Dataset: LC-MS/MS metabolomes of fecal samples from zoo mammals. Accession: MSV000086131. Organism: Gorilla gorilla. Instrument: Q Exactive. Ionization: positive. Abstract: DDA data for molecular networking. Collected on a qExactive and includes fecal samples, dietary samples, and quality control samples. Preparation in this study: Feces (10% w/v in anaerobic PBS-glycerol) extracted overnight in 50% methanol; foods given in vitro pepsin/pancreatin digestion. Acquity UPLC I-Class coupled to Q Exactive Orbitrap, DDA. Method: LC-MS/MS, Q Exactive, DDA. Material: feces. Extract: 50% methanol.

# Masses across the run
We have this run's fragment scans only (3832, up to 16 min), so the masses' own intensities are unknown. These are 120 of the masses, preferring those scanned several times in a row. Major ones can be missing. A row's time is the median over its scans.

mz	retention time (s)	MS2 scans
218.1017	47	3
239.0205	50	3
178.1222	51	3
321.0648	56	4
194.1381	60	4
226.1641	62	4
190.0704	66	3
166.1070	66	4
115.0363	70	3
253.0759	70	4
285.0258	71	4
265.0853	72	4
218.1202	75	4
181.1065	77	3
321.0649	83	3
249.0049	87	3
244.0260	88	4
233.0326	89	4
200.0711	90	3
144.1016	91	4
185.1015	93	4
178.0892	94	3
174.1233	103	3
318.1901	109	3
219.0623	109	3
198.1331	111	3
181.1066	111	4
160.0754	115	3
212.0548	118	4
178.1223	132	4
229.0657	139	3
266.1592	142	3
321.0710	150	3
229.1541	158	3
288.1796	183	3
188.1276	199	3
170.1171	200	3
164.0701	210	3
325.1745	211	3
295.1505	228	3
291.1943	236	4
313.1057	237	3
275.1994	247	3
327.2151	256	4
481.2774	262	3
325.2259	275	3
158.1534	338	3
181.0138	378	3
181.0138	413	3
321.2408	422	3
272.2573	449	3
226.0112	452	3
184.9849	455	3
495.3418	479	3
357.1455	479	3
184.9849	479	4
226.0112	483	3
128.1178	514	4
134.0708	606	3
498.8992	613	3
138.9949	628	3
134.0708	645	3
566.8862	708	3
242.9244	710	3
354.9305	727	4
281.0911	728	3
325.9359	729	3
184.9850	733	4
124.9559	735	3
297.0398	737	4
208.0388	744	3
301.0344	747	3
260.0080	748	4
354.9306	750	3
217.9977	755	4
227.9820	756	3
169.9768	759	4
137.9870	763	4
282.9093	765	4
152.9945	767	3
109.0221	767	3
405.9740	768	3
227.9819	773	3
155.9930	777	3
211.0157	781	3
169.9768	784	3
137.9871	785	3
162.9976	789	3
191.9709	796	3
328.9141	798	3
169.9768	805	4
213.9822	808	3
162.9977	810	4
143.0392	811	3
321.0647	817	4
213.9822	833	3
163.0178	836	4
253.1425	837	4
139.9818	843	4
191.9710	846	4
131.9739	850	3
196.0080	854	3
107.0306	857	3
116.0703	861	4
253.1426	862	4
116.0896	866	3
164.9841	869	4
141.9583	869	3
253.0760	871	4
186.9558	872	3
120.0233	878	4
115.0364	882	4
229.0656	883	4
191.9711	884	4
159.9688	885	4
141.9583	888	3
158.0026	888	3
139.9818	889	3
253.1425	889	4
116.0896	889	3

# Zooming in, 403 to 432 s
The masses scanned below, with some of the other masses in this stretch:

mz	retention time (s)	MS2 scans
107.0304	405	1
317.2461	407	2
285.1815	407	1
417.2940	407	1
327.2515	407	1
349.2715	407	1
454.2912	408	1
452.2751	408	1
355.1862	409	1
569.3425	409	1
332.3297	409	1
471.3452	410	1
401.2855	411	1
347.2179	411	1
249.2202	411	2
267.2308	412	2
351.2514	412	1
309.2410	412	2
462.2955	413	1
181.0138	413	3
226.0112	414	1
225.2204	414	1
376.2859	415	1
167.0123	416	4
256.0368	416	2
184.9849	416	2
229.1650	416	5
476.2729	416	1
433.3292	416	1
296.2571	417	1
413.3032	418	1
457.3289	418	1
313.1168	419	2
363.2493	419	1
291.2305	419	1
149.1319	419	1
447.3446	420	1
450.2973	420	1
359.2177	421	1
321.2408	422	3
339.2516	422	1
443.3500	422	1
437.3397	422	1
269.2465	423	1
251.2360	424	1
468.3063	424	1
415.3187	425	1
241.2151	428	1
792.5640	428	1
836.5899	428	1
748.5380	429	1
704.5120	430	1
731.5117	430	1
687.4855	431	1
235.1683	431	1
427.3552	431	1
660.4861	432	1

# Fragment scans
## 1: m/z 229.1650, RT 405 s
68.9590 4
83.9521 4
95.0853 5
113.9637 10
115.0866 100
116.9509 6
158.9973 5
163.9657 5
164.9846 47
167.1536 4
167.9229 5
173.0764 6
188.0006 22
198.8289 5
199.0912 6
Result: Ion formula C10H21N4O2+; adduct and structure open. (p = 0.99).
Peak formulas, by exact mass:
- m/z 115.0866 C5H11N2O+ loss of C5H10N2O
- m/z 95.0853 C7H11+ loss of C3H10N4O2

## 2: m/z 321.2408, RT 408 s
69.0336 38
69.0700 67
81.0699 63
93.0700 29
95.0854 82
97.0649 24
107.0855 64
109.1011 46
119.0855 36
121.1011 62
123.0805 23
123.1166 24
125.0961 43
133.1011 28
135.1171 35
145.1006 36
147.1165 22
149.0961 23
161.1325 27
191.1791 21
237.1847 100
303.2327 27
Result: Ion C20H33O3+, likely [M+H]+ of C20H32O3; structure open. (p = 0.81).
Peak formulas, by exact mass:
- m/z 303.2327 C20H31O2+ loss of H2O
- m/z 237.1847 C15H25O2+ loss of C5H8O
- m/z 191.1791 C14H23+ loss of C6H10O3
- m/z 161.1325 C12H17+ loss of C8H16O3
- m/z 149.0961 C10H13O+ loss of C10H20O2
- m/z 147.1165 C11H15+ loss of C9H18O3
- m/z 145.1006 C11H13+ loss of C9H20O3
- m/z 135.1171 C10H15+ loss of C10H18O3
- m/z 133.1011 C10H13+ loss of C10H20O3
- m/z 125.0961 C8H13O+ loss of C12H20O2
- m/z 123.1166 C9H15+ loss of C11H18O3
- m/z 123.0805 C8H11O+ loss of C12H22O2
- m/z 121.1011 C9H13+
- m/z 119.0855 C9H11+
- m/z 109.1011 C8H13+
- m/z 107.0855 C8H11+
- m/z 97.0649 C6H9O+
- m/z 95.0854 C7H11+
- m/z 93.0700 C7H9+
- m/z 81.0699 C6H9+
- m/z 69.0700 C5H9+
- m/z 69.0336 C4H5O+

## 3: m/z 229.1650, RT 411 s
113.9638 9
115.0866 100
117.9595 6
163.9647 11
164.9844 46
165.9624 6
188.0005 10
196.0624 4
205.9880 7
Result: Ion formula C10H21N4O2+; adduct and structure open. (p = 0.99).
Peak formulas, by exact mass:
- m/z 115.0866 C5H11N2O+ loss of C5H10N2O

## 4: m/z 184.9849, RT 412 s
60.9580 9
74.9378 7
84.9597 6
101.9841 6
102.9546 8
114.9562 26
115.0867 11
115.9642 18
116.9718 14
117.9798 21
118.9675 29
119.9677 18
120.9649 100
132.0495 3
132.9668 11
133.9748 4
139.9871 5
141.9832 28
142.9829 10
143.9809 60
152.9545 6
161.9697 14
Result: Likely inorganic or metal-containing ion. (p = 0.80)

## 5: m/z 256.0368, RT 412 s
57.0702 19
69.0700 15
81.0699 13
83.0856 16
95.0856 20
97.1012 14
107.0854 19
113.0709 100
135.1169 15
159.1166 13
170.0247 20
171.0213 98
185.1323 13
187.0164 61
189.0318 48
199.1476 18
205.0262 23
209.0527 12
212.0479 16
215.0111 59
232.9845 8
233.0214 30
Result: Precursor loses CO2 to 212.0479. Small ions: 113.0709 C5H9N2O+, 107.0854 C8H11+, 81.0699 C6H9+, 69.0700 C5H9+.

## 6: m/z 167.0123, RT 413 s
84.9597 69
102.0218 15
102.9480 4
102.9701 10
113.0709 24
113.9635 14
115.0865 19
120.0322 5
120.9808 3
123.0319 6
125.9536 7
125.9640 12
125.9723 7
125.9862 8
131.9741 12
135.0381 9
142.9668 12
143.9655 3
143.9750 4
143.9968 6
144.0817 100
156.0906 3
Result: Likely inorganic or metal-containing ion. A better scan would help confirm this. (p = 0.78)

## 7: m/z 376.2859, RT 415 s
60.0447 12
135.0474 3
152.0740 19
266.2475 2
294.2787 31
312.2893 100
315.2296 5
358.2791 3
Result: Ion C20H42NO3S+, likely [M+H]+ of C20H41NO3S; structure open. (p = 0.85).
Peak formulas, by exact mass:
- m/z 312.2893 C19H38NO2+ loss of CH4OS
- m/z 294.2787 C19H36NO+
- m/z 152.0740 C5H14NO2S+
- m/z 60.0447 C2H6NO+

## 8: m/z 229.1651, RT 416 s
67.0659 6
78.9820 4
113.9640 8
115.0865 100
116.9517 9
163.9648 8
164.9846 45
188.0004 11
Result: Ion formula C10H21N4O2+; adduct and structure open. (p = 0.99).
Peak formulas, by exact mass:
- m/z 115.0865 C5H11N2O+ loss of C5H10N2O

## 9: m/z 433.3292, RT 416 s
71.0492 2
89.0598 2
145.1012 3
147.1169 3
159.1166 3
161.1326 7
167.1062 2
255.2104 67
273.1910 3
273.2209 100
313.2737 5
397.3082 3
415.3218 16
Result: Ion formula C27H45O4+; adduct and structure open. (p = 1.00).
Peak formulas, by exact mass:
- m/z 415.3218 C27H43O3+ loss of H2O
- m/z 313.2737 C19H37O3+ loss of C8H8O
- m/z 273.2209 C19H29O+ loss of C8H16O3
- m/z 255.2104 C19H27+ loss of C8H18O4
- m/z 161.1326 C12H17+

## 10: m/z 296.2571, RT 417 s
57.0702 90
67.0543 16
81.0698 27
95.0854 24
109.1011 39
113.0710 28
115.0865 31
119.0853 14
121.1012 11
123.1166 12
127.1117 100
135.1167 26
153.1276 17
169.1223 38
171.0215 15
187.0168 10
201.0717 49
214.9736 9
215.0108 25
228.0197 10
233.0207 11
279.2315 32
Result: Ion formula C18H34NO2+; adduct and structure open. (p = 0.99).
Peak formulas, by exact mass:
- m/z 279.2315 C18H31O2+ loss of NH3
- m/z 169.1223 C10H17O2+ loss of C8H17N
- m/z 153.1276 C10H17O+ loss of C8H17NO
- m/z 135.1167 C10H15+ loss of C8H19NO2
- m/z 127.1117 C8H15O+ loss of C10H19NO
- m/z 123.1166 C9H15+ loss of C9H19NO2
- m/z 121.1012 C9H13+ loss of C9H21NO2
- m/z 119.0853 C9H11+
- m/z 109.1011 C8H13+ loss of C10H21NO2
- m/z 95.0854 C7H11+
- m/z 81.0698 C6H9+
- m/z 67.0543 C5H7+
- m/z 57.0702 C4H9+

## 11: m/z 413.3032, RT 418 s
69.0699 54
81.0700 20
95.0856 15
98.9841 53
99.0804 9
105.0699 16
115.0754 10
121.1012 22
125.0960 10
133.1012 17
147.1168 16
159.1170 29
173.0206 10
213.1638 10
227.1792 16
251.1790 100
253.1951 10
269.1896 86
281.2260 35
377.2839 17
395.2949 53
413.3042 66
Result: Tentative composition C27H41O3+. (p = 0.86). Likely class: Steroids and steroid derivatives. A better scan would help confirm this.
Peak formulas, by exact mass:
- m/z 413.3042 C27H41O3+ precursor
- m/z 395.2949 C27H39O2+ loss of H2O
- m/z 377.2839 C27H37O+ loss of 2 H2O
- m/z 281.2260 C21H29+ loss of C6H12O3
- m/z 269.1896 C19H25O+ loss of C8H16O2
- m/z 253.1951 C19H25+ loss of C8H16O3
- m/z 251.1790 C19H23+ loss of C8H18O3
- m/z 227.1792 C17H23+ loss of C10H18O3
- m/z 213.1638 C16H21+
- m/z 159.1170 C12H15+
- m/z 147.1168 C11H15+
- m/z 133.1012 C10H13+
- m/z 125.0960 C8H13O+
- m/z 121.1012 C9H13+
- m/z 115.0754 C6H11O2+
- m/z 105.0699 C8H9+
- m/z 99.0804 C6H11O+
- m/z 95.0856 C7H11+
- m/z 81.0700 C6H9+
- m/z 69.0699 C5H9+
Chance of each structure for C27H42O4 [M+H-H2O]+:
- CC(CCC=C(CO)C(=O)O)C1CCC2C3CC=C4CC(O)CCC4(C)C3CCC12C, p=0.27
- CC(C(=O)O)C(=O)CCC(C)C1CCC2C3CC=C4CC(O)CCC4(C)C3CCC12C (in silico), p=0.03
- something else, p=0.70

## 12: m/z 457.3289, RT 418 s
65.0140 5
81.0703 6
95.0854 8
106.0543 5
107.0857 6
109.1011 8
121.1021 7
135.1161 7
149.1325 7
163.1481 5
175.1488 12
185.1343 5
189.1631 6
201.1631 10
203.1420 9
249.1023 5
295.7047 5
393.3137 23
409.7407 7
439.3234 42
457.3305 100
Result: Ion formula C29H45O4+; adduct and structure open. (p = 0.92).
Peak formulas, by exact mass:
- m/z 457.3305 C29H45O4+ precursor
- m/z 393.3137 C28H41O+ loss of CH2O2 + H2O
- m/z 203.1420 C14H19O+
- m/z 201.1631 C15H21+
- m/z 189.1631 C14H21+
- m/z 175.1488 C13H19+
- m/z 163.1481 C12H19+
- m/z 149.1325 C11H17+
- m/z 135.1161 C10H15+
- m/z 121.1021 C9H13+
- m/z 109.1011 C8H13+
- m/z 107.0857 C8H11+
- m/z 95.0854 C7H11+
- m/z 81.0703 C6H9+

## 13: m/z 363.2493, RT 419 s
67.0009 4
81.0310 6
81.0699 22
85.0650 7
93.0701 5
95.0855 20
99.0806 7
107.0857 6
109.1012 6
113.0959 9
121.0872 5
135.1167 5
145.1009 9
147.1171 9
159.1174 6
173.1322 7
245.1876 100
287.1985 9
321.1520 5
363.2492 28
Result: Tentative composition C20H36NaO4+. (p = 0.55).
Peak formulas, by exact mass:
- m/z 363.2492 C20H36NaO4+ precursor
- m/z 287.1985 C17H28NaO2+ loss of C3H8O2
- m/z 245.1876 C15H26NaO+ loss of C5H10O3
- m/z 173.1322 C13H17+
- m/z 159.1174 C12H15+
- m/z 147.1171 C11H15+
- m/z 145.1009 C11H13+
- m/z 135.1167 C10H15+
- m/z 113.0959 C7H13O+
- m/z 109.1012 C8H13+
- m/z 107.0857 C8H11+
- m/z 99.0806 C6H11O+
- m/z 95.0855 C7H11+
- m/z 93.0701 C7H9+
- m/z 85.0650 C5H9O+
- m/z 81.0699 C6H9+
- m/z 81.0310 C3H6NaO+

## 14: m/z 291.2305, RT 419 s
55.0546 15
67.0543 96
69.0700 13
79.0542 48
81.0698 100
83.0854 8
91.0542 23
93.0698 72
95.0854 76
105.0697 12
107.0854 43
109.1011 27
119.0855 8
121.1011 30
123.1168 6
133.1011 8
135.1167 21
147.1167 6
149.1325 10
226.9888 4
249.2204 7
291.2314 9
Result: Ion formula C19H31O2+; adduct and structure open. (p = 1.00).
Peak formulas, by exact mass:
- m/z 291.2314 C19H31O2+ precursor
- m/z 249.2204 C17H29O+ loss of C2H2O
- m/z 149.1325 C11H17+ loss of C8H14O2
- m/z 147.1167 C11H15+ loss of C8H16O2
- m/z 135.1167 C10H15+ loss of C9H16O2
- m/z 133.1011 C10H13+ loss of C9H18O2
- m/z 123.1168 C9H15+ loss of C10H16O2
- m/z 121.1011 C9H13+ loss of C10H18O2
- m/z 119.0855 C9H11+ loss of C10H20O2
- m/z 109.1011 C8H13+ loss of C11H18O2
- m/z 107.0854 C8H11+ loss of C11H20O2
- m/z 105.0697 C8H9+ loss of C11H22O2
- m/z 95.0854 C7H11+ loss of C12H20O2
- m/z 93.0698 C7H9+ loss of C12H22O2
- m/z 91.0542 C7H7+
- m/z 83.0854 C6H11+
- m/z 81.0698 C6H9+
- m/z 79.0542 C6H7+
- m/z 69.0700 C5H9+
- m/z 67.0543 C5H7+
- m/z 55.0546 C4H7+

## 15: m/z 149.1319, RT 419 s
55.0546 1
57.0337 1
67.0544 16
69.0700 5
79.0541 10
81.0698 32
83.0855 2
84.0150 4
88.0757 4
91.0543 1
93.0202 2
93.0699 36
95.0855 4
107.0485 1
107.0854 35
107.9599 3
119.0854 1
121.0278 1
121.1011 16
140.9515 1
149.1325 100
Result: Ion formula C11H17+; adduct and structure open. (p = 1.00).
Peak formulas, by exact mass:
- m/z 149.1325 C11H17+ precursor
- m/z 121.1011 C9H13+ loss of C2H4
- m/z 107.0854 C8H11+ loss of C3H6
- m/z 95.0855 C7H11+ loss of C4H6
- m/z 93.0699 C7H9+ loss of C4H8
- m/z 83.0855 C6H11+ loss of C5H6
- m/z 81.0698 C6H9+ loss of C5H8
- m/z 79.0541 C6H7+ loss of C5H10
- m/z 69.0700 C5H9+ loss of C6H8
- m/z 67.0544 C5H7+ loss of C6H10

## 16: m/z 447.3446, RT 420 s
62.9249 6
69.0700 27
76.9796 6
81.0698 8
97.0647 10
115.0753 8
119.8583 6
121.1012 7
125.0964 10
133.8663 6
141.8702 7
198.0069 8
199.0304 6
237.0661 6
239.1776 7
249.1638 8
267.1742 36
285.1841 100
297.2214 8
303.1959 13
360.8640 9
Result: Tentative composition C28H47O4+. Some main peaks are unassigned, so the spectrum may be mixed.

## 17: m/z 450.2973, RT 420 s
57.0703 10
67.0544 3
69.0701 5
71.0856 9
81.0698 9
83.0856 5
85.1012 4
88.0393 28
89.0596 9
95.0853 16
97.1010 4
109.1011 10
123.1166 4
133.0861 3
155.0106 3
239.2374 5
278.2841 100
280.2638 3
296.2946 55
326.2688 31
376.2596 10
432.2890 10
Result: Tentative composition C22H45NO6P+. A better scan would help confirm this. (p = 0.78).
Peak formulas, by exact mass:
- m/z 376.2596 C19H39NO4P+ loss of C3H6O2
- m/z 326.2688 C19H36NO3+ loss of C3H9O3P
- m/z 296.2946 C19H38NO+ loss of C3H7O5P
- m/z 278.2841 C19H36N+ loss of C3H9O6P
- m/z 239.2374 C16H31O+
- m/z 109.1011 C8H13+
- m/z 97.1010 C7H13+
- m/z 95.0853 C7H11+
- m/z 88.0393 C3H6NO2+
- m/z 85.1012 C6H13+
- m/z 83.0856 C6H11+
- m/z 81.0698 C6H9+
- m/z 71.0856 C5H11+
- m/z 69.0701 C5H9+
- m/z 57.0703 C4H9+

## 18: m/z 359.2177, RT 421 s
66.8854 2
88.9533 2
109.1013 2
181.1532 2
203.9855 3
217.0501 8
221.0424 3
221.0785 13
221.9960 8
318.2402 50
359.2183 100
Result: Tentative composition C20H32NaO4+.

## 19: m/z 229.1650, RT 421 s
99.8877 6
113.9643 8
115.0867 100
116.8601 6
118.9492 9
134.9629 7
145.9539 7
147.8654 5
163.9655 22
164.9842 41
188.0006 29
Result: Ion formula C10H21N4O2+; adduct and structure open. (p = 0.99).
Peak formulas, by exact mass:
- m/z 115.0867 C5H11N2O+ loss of C5H10N2O

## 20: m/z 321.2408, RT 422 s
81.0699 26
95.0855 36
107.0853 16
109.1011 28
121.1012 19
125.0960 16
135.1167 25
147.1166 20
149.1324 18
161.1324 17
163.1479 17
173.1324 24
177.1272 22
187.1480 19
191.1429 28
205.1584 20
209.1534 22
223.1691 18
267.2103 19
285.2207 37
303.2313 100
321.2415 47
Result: Ion formula C20H33O3+; adduct and structure open. (p = 1.00).
Peak formulas, by exact mass:
- m/z 321.2415 C20H33O3+ precursor
- m/z 303.2313 C20H31O2+ loss of H2O
- m/z 285.2207 C20H29O+ loss of 2 H2O
- m/z 267.2103 C20H27+ loss of 3 H2O
- m/z 223.1691 C14H23O2+ loss of C6H10O
- m/z 209.1534 C13H21O2+ loss of C7H12O
- m/z 205.1584 C14H21O+ loss of C6H12O2
- m/z 191.1429 C13H19O+ loss of C7H14O2
- m/z 187.1480 C14H19+ loss of C6H14O3
- m/z 177.1272 C12H17O+ loss of C8H16O2
- m/z 173.1324 C13H17+ loss of C7H16O3
- m/z 163.1479 C12H19+ loss of C8H14O3
- m/z 161.1324 C12H17+ loss of C8H16O3
- m/z 149.1324 C11H17+ loss of C9H16O3
- m/z 147.1166 C11H15+ loss of C9H18O3
- m/z 135.1167 C10H15+ loss of C10H18O3
- m/z 125.0960 C8H13O+ loss of C12H20O2
- m/z 121.1012 C9H13+
- m/z 109.1011 C8H13+
- m/z 107.0853 C8H11+
- m/z 95.0855 C7H11+
- m/z 81.0699 C6H9+

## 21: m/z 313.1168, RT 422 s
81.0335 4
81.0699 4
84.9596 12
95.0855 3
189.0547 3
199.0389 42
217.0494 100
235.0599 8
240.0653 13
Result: Formula C17H16N2O4 ([M+H]+), rings plus double bonds: 11. No structure assigned.
Peak formulas, by exact mass:
- m/z 240.0653 C14H10NO3+ loss of C3H7NO
- m/z 217.0494 C12H9O4+ loss of C5H8N2
- m/z 199.0389 C12H7O3+ loss of C5H10N2O

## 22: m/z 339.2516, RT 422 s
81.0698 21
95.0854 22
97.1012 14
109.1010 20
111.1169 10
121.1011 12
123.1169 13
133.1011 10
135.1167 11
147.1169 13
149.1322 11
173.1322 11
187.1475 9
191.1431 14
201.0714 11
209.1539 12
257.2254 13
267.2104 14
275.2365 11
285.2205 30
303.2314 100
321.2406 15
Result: Ion formula C20H35O4+; adduct and structure open. (p = 1.00).
Peak formulas, by exact mass:
- m/z 303.2314 C20H31O2+ loss of 2 H2O
- m/z 285.2205 C20H29O+ loss of 3 H2O
- m/z 275.2365 C19H31O+ loss of CH2O2 + H2O
- m/z 267.2104 C20H27+
- m/z 257.2254 C19H29+
- m/z 209.1539 C13H21O2+ loss of C7H14O2
- m/z 191.1431 C13H19O+ loss of C7H16O3
- m/z 173.1322 C13H17+
- m/z 149.1322 C11H17+ loss of C9H18O4
- m/z 147.1169 C11H15+ loss of C9H20O4
- m/z 135.1167 C10H15+
- m/z 133.1011 C10H13+
- m/z 123.1169 C9H15+
- m/z 121.1011 C9H13+
- m/z 111.1169 C8H15+
- m/z 109.1010 C8H13+
- m/z 97.1012 C7H13+
- m/z 95.0854 C7H11+
- m/z 81.0698 C6H9+

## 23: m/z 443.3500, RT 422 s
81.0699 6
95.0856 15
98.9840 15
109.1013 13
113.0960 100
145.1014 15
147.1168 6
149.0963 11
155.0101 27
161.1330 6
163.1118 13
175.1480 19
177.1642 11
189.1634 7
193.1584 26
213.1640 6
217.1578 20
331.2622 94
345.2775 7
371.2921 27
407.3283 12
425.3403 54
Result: Ion formula C29H47O3+; adduct and structure open. (p = 0.99).
Peak formulas, by exact mass:
- m/z 425.3403 C29H45O2+ loss of H2O
- m/z 345.2775 C23H37O2+ loss of C6H10O
- m/z 331.2622 C22H35O2+ loss of C7H12O
- m/z 217.1578 C15H21O+
- m/z 213.1640 C16H21+
- m/z 193.1584 C13H21O+
- m/z 189.1634 C14H21+
- m/z 177.1642 C13H21+
- m/z 175.1480 C13H19+
- m/z 163.1118 C11H15O+
- m/z 161.1330 C12H17+
- m/z 149.0963 C10H13O+
- m/z 147.1168 C11H15+
- m/z 145.1014 C11H13+
- m/z 113.0960 C7H13O+
- m/z 109.1013 C8H13+
- m/z 95.0856 C7H11+
- m/z 81.0699 C6H9+

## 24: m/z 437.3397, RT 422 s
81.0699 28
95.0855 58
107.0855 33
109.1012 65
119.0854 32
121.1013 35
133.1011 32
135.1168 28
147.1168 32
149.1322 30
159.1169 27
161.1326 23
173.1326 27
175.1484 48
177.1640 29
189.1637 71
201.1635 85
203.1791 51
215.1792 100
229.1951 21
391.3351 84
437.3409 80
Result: Ion formula C30H45O2+; adduct and structure open. (p = 1.00). Likely class: Prenol lipids.
Peak formulas, by exact mass:
- m/z 437.3409 C30H45O2+ precursor
- m/z 391.3351 C29H43+ loss of CH2O2
- m/z 229.1951 C17H25+
- m/z 215.1792 C16H23+
- m/z 203.1791 C15H23+
- m/z 201.1635 C15H21+
- m/z 189.1637 C14H21+
- m/z 177.1640 C13H21+
- m/z 175.1484 C13H19+
- m/z 173.1326 C13H17+
- m/z 161.1326 C12H17+
- m/z 159.1169 C12H15+
- m/z 149.1322 C11H17+
- m/z 147.1168 C11H15+
- m/z 135.1168 C10H15+
- m/z 133.1011 C10H13+
- m/z 121.1013 C9H13+
- m/z 119.0854 C9H11+
- m/z 109.1012 C8H13+
- m/z 107.0855 C8H11+
- m/z 95.0855 C7H11+
- m/z 81.0699 C6H9+

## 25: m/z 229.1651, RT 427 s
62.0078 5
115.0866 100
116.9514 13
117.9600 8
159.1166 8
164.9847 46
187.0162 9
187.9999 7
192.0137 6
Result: Ion formula C10H21N4O2+; adduct and structure open. (p = 0.99).
Peak formulas, by exact mass:
- m/z 115.0866 C5H11N2O+ loss of C5H10N2O

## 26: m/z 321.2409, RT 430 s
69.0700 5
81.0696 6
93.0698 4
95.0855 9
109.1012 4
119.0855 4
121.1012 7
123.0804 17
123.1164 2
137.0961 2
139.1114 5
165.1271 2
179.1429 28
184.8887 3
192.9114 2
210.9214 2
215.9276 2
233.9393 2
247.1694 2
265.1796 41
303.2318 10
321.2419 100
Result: Ion formula C20H33O3+; adduct and structure open. (p = 1.00).
Peak formulas, by exact mass:
- m/z 321.2419 C20H33O3+ precursor
- m/z 303.2318 C20H31O2+ loss of H2O
- m/z 265.1796 C16H25O3+ loss of C4H8
- m/z 247.1694 C16H23O2+ loss of C4H10O
- m/z 179.1429 C12H19O+ loss of C8H14O2
- m/z 165.1271 C11H17O+ loss of C9H16O2
- m/z 139.1114 C9H15O+ loss of C11H18O2
- m/z 137.0961 C9H13O+ loss of C11H20O2
- m/z 123.1164 C9H15+ loss of C11H18O3
- m/z 123.0804 C8H11O+ loss of C12H22O2
- m/z 121.1012 C9H13+
- m/z 119.0855 C9H11+
- m/z 109.1012 C8H13+
- m/z 95.0855 C7H11+
- m/z 93.0698 C7H9+
- m/z 81.0696 C6H9+
- m/z 69.0700 C5H9+

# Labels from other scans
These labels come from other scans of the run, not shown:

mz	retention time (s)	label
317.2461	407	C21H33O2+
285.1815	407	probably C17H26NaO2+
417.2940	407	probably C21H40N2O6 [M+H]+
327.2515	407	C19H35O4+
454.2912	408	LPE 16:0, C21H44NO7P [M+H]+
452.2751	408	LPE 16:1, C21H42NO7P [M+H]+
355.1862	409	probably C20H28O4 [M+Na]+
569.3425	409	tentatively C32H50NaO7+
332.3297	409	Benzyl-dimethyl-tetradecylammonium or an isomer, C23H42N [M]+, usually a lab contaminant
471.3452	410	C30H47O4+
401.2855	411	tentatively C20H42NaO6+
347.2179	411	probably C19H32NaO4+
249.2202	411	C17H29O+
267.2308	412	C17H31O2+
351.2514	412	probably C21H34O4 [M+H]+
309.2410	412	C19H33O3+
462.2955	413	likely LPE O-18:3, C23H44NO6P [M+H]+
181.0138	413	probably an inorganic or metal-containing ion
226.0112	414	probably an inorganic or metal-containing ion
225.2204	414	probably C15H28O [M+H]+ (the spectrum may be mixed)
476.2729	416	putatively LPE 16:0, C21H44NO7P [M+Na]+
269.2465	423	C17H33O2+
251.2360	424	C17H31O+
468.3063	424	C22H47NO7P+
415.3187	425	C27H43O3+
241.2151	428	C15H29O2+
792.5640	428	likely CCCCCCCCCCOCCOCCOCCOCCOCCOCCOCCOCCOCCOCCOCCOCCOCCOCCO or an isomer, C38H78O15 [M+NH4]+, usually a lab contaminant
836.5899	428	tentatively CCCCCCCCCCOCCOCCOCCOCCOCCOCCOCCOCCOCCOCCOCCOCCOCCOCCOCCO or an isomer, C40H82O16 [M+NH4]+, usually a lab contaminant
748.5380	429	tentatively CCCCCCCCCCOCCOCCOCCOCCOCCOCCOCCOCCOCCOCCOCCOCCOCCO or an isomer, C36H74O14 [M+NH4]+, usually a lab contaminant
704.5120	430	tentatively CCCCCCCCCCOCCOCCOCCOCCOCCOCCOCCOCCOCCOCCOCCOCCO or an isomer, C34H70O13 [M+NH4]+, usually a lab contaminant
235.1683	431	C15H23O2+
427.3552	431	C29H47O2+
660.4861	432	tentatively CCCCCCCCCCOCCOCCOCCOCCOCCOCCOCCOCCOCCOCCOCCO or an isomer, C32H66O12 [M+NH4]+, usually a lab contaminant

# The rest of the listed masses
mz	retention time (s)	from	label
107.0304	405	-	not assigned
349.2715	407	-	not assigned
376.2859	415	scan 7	probably C20H41NO3S [M+H]+
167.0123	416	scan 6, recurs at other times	probably an inorganic or metal-containing ion (perhaps background, or a peak's tail)
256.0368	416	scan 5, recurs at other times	not assigned (perhaps background, or a peak's tail)
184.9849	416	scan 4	probably an inorganic or metal-containing ion
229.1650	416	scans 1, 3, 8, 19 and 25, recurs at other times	C10H21N4O2+ (perhaps background, or a peak's tail)
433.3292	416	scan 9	C27H45O4+
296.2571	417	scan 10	C18H34NO2+
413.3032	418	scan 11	tentatively C27H41O3+
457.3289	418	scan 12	C29H45O4+
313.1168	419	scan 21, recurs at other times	probably C17H16N2O4 [M+H]+ (perhaps background, or a peak's tail)
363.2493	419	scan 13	tentatively C20H36NaO4+
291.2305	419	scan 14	C19H31O2+
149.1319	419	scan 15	C11H17+
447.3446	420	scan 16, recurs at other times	tentatively C28H47O4+ (the spectrum may be mixed) (perhaps background, or a peak's tail)
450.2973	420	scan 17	tentatively C22H45NO6P+
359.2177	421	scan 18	tentatively C20H32NaO4+
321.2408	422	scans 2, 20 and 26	probably C20H32O3 [M+H]+
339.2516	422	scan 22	C20H35O4+
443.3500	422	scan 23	C29H47O3+
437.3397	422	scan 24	C30H45O2+
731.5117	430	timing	probably [M+H]+ of the molecule that gives 748.5380 (C36H74O14), usually a lab contaminant
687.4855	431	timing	probably [M+H]+ of the molecule that gives 704.5120 (C34H70O13), usually a lab contaminant

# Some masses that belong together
- At 429 s, 2 masses probably come from one molecule, tentatively CCCCCCCCCCOCCOCCOCCOCCOCCOCCOCCOCCOCCOCCOCCOCCOCCO or an isomer (C36H74O14), usually a lab contaminant: 748.5380 [M+NH4]+ and 731.5117 [M+H]+.
- At 430 s, 2 masses probably come from one molecule, tentatively CCCCCCCCCCOCCOCCOCCOCCOCCOCCOCCOCCOCCOCCOCCOCCO or an isomer (C34H70O13), usually a lab contaminant: 704.5120 [M+NH4]+ and 687.4855 [M+H]+.